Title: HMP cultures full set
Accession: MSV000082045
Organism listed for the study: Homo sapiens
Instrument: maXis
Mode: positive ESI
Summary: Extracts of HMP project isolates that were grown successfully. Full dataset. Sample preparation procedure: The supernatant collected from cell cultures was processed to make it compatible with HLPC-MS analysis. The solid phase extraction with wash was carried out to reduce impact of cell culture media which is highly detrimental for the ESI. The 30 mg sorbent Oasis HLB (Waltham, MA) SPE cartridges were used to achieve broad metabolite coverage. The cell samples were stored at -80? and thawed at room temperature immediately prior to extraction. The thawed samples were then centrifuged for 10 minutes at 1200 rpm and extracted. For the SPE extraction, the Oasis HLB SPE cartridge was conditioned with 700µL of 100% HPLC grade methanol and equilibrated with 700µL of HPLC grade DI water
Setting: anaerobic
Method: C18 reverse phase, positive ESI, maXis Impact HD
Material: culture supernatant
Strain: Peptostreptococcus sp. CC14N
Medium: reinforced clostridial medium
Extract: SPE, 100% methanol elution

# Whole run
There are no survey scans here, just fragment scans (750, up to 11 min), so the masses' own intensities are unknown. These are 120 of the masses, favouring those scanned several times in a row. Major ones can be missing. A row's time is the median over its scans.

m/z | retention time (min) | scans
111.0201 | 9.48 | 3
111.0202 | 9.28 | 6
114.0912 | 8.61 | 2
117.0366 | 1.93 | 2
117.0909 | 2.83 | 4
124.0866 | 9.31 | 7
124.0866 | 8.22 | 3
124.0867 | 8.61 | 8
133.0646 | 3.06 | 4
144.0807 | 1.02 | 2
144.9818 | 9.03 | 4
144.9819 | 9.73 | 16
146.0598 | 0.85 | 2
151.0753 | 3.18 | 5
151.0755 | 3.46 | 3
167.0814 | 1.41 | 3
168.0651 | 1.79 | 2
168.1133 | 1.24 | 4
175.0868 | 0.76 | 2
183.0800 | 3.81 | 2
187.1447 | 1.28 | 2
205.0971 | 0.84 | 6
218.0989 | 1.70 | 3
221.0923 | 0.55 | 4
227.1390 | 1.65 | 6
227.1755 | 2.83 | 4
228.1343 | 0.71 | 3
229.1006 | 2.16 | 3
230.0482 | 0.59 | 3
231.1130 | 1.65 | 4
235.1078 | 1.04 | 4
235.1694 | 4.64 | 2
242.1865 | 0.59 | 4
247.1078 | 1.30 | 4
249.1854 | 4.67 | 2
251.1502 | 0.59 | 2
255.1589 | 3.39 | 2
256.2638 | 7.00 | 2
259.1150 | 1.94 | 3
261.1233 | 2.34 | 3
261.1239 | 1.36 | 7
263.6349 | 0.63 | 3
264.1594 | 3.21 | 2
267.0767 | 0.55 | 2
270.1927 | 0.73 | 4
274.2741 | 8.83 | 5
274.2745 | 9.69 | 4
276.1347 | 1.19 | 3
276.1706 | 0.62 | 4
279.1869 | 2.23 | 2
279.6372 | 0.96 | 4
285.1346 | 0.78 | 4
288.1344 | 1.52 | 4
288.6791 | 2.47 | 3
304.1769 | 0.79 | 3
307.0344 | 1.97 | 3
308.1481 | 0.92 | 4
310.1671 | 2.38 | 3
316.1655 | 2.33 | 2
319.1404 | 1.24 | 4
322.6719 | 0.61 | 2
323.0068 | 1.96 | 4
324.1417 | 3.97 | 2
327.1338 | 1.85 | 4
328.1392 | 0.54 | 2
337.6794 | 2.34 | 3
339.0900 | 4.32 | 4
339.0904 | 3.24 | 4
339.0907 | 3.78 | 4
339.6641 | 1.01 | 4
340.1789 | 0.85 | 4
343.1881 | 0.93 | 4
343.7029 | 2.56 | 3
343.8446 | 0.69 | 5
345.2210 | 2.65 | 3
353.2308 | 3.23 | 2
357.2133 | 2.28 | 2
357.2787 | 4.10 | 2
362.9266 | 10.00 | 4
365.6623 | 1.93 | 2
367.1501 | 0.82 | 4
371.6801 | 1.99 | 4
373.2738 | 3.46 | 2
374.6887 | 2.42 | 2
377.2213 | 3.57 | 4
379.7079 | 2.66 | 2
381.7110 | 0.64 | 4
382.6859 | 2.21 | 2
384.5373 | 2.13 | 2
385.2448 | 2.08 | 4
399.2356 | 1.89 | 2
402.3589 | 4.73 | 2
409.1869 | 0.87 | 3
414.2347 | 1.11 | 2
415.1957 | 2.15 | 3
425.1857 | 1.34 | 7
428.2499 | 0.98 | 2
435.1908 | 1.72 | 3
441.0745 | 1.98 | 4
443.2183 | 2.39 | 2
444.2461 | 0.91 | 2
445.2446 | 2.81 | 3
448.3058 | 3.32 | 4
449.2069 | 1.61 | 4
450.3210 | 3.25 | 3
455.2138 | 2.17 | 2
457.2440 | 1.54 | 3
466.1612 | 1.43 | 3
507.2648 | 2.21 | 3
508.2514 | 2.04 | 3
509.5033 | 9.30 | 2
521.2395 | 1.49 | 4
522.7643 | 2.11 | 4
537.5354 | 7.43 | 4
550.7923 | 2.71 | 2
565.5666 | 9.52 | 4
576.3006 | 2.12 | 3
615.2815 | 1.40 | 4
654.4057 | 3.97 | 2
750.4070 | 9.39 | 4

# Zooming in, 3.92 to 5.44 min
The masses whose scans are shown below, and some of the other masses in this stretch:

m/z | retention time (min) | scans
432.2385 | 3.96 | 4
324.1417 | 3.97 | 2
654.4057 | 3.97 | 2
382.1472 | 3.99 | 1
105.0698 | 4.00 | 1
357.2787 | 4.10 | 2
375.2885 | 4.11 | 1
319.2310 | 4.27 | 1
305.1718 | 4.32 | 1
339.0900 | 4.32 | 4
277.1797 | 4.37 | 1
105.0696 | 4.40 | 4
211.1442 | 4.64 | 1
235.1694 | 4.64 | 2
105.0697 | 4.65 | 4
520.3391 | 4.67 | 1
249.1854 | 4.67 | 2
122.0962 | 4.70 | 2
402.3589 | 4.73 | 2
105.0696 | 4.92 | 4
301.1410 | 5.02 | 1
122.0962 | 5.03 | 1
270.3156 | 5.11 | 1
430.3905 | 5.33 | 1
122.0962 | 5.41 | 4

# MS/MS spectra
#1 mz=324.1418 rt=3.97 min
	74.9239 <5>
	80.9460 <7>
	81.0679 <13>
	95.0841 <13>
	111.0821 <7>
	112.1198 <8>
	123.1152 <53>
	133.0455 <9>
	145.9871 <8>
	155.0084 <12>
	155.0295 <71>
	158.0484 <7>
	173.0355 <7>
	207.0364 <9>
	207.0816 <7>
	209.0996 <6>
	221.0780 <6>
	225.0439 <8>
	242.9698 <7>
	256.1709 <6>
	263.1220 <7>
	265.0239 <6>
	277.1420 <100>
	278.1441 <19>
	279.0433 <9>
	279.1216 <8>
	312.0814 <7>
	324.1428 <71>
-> The ion is C14H23NNaO6+. A better scan would help confirm this.

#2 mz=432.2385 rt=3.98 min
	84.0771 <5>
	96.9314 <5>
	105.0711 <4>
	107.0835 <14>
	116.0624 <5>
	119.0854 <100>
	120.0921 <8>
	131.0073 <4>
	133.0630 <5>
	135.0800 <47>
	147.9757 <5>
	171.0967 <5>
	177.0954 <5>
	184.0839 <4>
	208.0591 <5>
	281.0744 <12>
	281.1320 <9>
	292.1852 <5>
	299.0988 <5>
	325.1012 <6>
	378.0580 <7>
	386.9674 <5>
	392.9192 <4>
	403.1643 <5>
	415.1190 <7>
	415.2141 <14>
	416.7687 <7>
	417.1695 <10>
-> The ion is C24H34NO6+. A better scan would help confirm this. Estimated probability 0.97.
Assigned peaks:
  119.0854: C9H11+
  135.0800: C9H11O+
  208.0591: C10H10NO4+

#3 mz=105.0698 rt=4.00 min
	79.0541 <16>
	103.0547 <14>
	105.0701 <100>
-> The ion is C8H9+. Estimated probability 1.00.
Assigned peaks:
  79.0541: C6H7+ loss of C2H2
  105.0701: precursor
Chance of each structure for C8H10O [M+H-H2O]+:
  1-Phenylethanol, CC(O)c1ccccc1 25%
  1-ethenylcyclohexa-2,4-dien-1-ol, C=CC1(O)C=CC=CC1 4%
  other 71%

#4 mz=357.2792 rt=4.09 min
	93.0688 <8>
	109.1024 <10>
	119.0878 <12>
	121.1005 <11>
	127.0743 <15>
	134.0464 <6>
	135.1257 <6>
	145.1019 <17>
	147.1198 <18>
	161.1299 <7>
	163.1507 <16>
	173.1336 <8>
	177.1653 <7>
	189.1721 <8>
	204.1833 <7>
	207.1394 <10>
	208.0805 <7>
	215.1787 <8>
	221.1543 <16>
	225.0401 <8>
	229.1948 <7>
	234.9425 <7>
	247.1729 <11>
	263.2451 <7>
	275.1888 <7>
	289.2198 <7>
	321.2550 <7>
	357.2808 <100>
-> Ion formula probably C24H37O2+.

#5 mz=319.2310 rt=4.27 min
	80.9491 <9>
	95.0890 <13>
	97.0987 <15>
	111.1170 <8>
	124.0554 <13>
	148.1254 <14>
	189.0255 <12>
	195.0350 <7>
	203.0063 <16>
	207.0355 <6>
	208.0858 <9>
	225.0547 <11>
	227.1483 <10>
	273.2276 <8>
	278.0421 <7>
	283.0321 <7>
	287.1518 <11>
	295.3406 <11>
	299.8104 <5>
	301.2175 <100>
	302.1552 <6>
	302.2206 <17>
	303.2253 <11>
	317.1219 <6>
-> Fragments with one fitting formula: 111.1170 C8H15+. Formula candidates: C17H35O3S+ 0.10. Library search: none.

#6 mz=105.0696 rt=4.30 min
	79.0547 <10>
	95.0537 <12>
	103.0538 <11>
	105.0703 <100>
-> The ion is C8H9+.

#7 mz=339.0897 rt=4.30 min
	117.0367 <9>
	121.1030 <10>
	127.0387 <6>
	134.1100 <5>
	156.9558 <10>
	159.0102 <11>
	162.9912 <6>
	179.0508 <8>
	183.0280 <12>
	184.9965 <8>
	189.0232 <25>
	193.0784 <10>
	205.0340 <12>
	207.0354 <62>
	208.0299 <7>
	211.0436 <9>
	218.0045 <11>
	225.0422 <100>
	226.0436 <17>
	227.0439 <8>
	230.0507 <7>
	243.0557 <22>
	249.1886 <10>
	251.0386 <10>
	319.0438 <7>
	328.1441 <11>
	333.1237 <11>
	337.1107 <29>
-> Likely siloxane background ion. A better scan would help confirm this. Estimated probability 0.93.

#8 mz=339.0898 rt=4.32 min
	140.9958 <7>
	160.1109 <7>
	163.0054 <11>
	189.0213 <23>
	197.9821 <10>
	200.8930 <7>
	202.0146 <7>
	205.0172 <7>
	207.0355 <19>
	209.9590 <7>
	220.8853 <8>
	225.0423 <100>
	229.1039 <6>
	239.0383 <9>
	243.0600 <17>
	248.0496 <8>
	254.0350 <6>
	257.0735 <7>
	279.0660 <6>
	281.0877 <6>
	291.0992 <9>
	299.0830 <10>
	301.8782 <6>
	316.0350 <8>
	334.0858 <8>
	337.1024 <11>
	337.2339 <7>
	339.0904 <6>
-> Likely siloxane background ion. A better scan would help confirm this. Estimated probability 0.93.

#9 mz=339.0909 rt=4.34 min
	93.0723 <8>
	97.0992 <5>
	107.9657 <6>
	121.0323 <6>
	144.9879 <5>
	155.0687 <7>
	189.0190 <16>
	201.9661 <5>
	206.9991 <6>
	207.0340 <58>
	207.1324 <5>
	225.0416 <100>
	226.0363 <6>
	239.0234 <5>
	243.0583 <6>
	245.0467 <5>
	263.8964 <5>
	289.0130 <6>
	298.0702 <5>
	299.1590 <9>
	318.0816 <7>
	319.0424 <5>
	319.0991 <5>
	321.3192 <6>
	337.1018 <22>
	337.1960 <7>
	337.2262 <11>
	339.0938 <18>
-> Likely siloxane background ion. Estimated probability 0.95.

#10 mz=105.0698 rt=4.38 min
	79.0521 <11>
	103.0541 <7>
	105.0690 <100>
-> The ion is C8H9+. A better scan would help confirm this.

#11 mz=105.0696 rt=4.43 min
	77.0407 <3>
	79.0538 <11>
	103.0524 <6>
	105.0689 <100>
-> Likely formula C8H10O ([M+H-H2O]+, ion C8H9+). A better scan would help confirm this. Estimated probability 0.84.
Assigned peaks:
  79.0538: C6H7+ loss of C2H2
  105.0689: precursor
Chance of each structure for C8H10O [M+H-H2O]+:
  2-Phenylethanol, OCCc1ccccc1 33%
  1-Phenylethanol, CC(O)c1ccccc1 6%
  4-Methylbenzyl alcohol, Cc1ccc(CO)cc1 3%
  other 58%

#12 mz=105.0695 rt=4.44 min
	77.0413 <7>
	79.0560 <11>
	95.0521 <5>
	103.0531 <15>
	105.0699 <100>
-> The ion is C8H9+. A better scan would help confirm this.

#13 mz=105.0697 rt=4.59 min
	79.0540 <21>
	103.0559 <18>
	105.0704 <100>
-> The ion is C8H9+. Estimated probability 1.00.
Assigned peaks:
  79.0540: C6H7+ loss of C2H2
  105.0704: precursor
Chance of each structure for C8H10O [M+H-H2O]+:
  1-Phenylethanol, CC(O)c1ccccc1 25%
  1-ethenylcyclohexa-2,4-dien-1-ol, C=CC1(O)C=CC=CC1 4%
  other 71%

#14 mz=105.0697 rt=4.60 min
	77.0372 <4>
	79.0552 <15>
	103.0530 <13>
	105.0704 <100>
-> The ion is C8H9+. Estimated probability 0.99.
Assigned peaks:
  77.0372: C6H5+ loss of C2H4
  79.0552: C6H7+ loss of C2H2
  105.0704: precursor

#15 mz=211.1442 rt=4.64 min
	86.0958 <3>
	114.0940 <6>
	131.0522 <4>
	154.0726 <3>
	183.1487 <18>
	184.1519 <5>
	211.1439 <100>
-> Tentatively Cyclo(proline-leucine), CC(C)CC1NC(=O)C2CCCN2C1=O or a related isomer (C11H18N2O2, [M+H]+). Estimated probability 0.61. Likely class: Carboxylic acids and derivatives.
Assigned peaks:
  86.0958: C5H12N+
  154.0726: C7H10N2O2+•
  183.1487: C10H19N2O+ loss of CO
  211.1439: precursor

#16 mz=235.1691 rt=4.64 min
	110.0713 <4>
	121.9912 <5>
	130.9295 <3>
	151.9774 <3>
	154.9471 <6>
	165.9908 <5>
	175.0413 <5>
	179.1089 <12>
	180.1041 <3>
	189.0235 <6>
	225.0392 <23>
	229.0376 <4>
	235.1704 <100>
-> Ion formula probably C15H23O2+. A better scan would help confirm this.

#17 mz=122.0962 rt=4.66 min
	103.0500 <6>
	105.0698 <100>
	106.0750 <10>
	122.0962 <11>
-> The ion is C8H12N+. Estimated probability 1.00. Likely class: Benzene and substituted derivatives.
Assigned peaks:
  105.0698: C8H9+ loss of NH3
  122.0962: precursor

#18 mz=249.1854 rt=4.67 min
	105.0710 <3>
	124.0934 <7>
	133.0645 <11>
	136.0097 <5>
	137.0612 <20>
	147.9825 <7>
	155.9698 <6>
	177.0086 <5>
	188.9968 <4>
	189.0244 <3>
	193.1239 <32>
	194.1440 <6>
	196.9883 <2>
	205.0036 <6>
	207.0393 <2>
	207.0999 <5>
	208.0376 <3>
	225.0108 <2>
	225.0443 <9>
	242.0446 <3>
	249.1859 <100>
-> Ion formula probably C16H25O2+.

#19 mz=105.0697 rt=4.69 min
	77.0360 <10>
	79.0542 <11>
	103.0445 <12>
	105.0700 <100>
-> Ion formula probably C8H9+.

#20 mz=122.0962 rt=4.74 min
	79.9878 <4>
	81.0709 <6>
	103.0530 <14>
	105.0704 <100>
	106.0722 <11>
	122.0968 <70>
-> The ion is C8H12N+. Estimated probability 1.00. Likely class: Benzene and substituted derivatives.
Assigned peaks:
  81.0709: C6H9+ loss of C2H3N
  105.0704: C8H9+ loss of NH3
  122.0968: precursor

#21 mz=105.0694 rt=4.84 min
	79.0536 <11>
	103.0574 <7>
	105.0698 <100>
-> The ion is C8H9+. Estimated probability 1.00.
Assigned peaks:
  79.0536: C6H7+ loss of C2H2
  105.0698: precursor
Chance of each structure for C8H10O [M+H-H2O]+:
  1-Phenylethanol, CC(O)c1ccccc1 25%
  1-ethenylcyclohexa-2,4-dien-1-ol, C=CC1(O)C=CC=CC1 4%
  other 71%

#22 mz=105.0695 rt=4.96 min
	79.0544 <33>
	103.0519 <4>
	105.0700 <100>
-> The ion is C8H9+. Estimated probability 1.00.
Assigned peaks:
  79.0544: C6H7+ loss of C2H2
  105.0700: precursor

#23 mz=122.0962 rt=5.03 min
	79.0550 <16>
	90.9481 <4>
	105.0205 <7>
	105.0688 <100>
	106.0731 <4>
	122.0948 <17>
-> The ion is C8H12N+. Estimated probability 1.00. Likely class: Benzene and substituted derivatives.
Assigned peaks:
  79.0550: C6H7+ loss of C2H5N
  105.0688: C8H9+ loss of NH3
  122.0948: precursor

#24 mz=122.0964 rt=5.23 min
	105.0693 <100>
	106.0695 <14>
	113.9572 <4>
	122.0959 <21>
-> The ion is C8H12N+. Estimated probability 1.00. Likely class: Benzene and substituted derivatives.
Assigned peaks:
  105.0693: C8H9+ loss of NH3
  122.0959: precursor

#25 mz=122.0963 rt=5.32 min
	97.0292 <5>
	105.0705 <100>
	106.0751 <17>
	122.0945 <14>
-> The ion is C8H12N+. Estimated probability 1.00. Likely class: Benzene and substituted derivatives.
Assigned peaks:
  105.0705: C8H9+ loss of NH3

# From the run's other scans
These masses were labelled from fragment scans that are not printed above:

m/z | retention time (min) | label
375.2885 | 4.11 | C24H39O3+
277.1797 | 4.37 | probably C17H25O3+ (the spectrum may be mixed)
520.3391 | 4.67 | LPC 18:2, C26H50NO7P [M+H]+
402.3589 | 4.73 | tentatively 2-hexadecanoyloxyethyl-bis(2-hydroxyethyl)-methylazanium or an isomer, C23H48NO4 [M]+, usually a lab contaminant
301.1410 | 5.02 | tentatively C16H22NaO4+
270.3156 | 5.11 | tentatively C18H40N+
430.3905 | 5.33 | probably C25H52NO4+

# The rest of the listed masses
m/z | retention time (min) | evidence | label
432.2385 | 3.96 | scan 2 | probably C24H34NO6+
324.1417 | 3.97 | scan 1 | probably C14H23NNaO6+
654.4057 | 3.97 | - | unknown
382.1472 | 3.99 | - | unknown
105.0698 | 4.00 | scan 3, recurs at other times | C8H9+ (perhaps background, or a peak's tail)
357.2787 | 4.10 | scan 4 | tentatively C24H37O2+
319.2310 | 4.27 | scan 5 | unknown
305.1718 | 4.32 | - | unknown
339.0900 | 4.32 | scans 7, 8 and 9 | probably a siloxane background ion
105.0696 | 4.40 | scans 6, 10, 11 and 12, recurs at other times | probably C8H10O [M+H-H2O]+ (perhaps background, or a peak's tail)
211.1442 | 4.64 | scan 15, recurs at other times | tentatively Cyclo(proline-leucine) or an isomer, C11H18N2O2 [M+H]+ (perhaps background, or a peak's tail)
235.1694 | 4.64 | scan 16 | tentatively C15H23O2+
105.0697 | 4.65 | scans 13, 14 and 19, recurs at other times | C8H9+ (perhaps background, or a peak's tail)
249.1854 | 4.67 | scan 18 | tentatively C16H25O2+
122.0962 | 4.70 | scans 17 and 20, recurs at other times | C8H12N+ (perhaps background, or a peak's tail)
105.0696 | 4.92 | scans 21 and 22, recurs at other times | C8H9+ (perhaps background, or a peak's tail)
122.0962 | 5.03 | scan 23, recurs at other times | C8H12N+ (perhaps background, or a peak's tail)
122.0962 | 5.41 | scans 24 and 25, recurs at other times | C8H12N+ (perhaps background, or a peak's tail)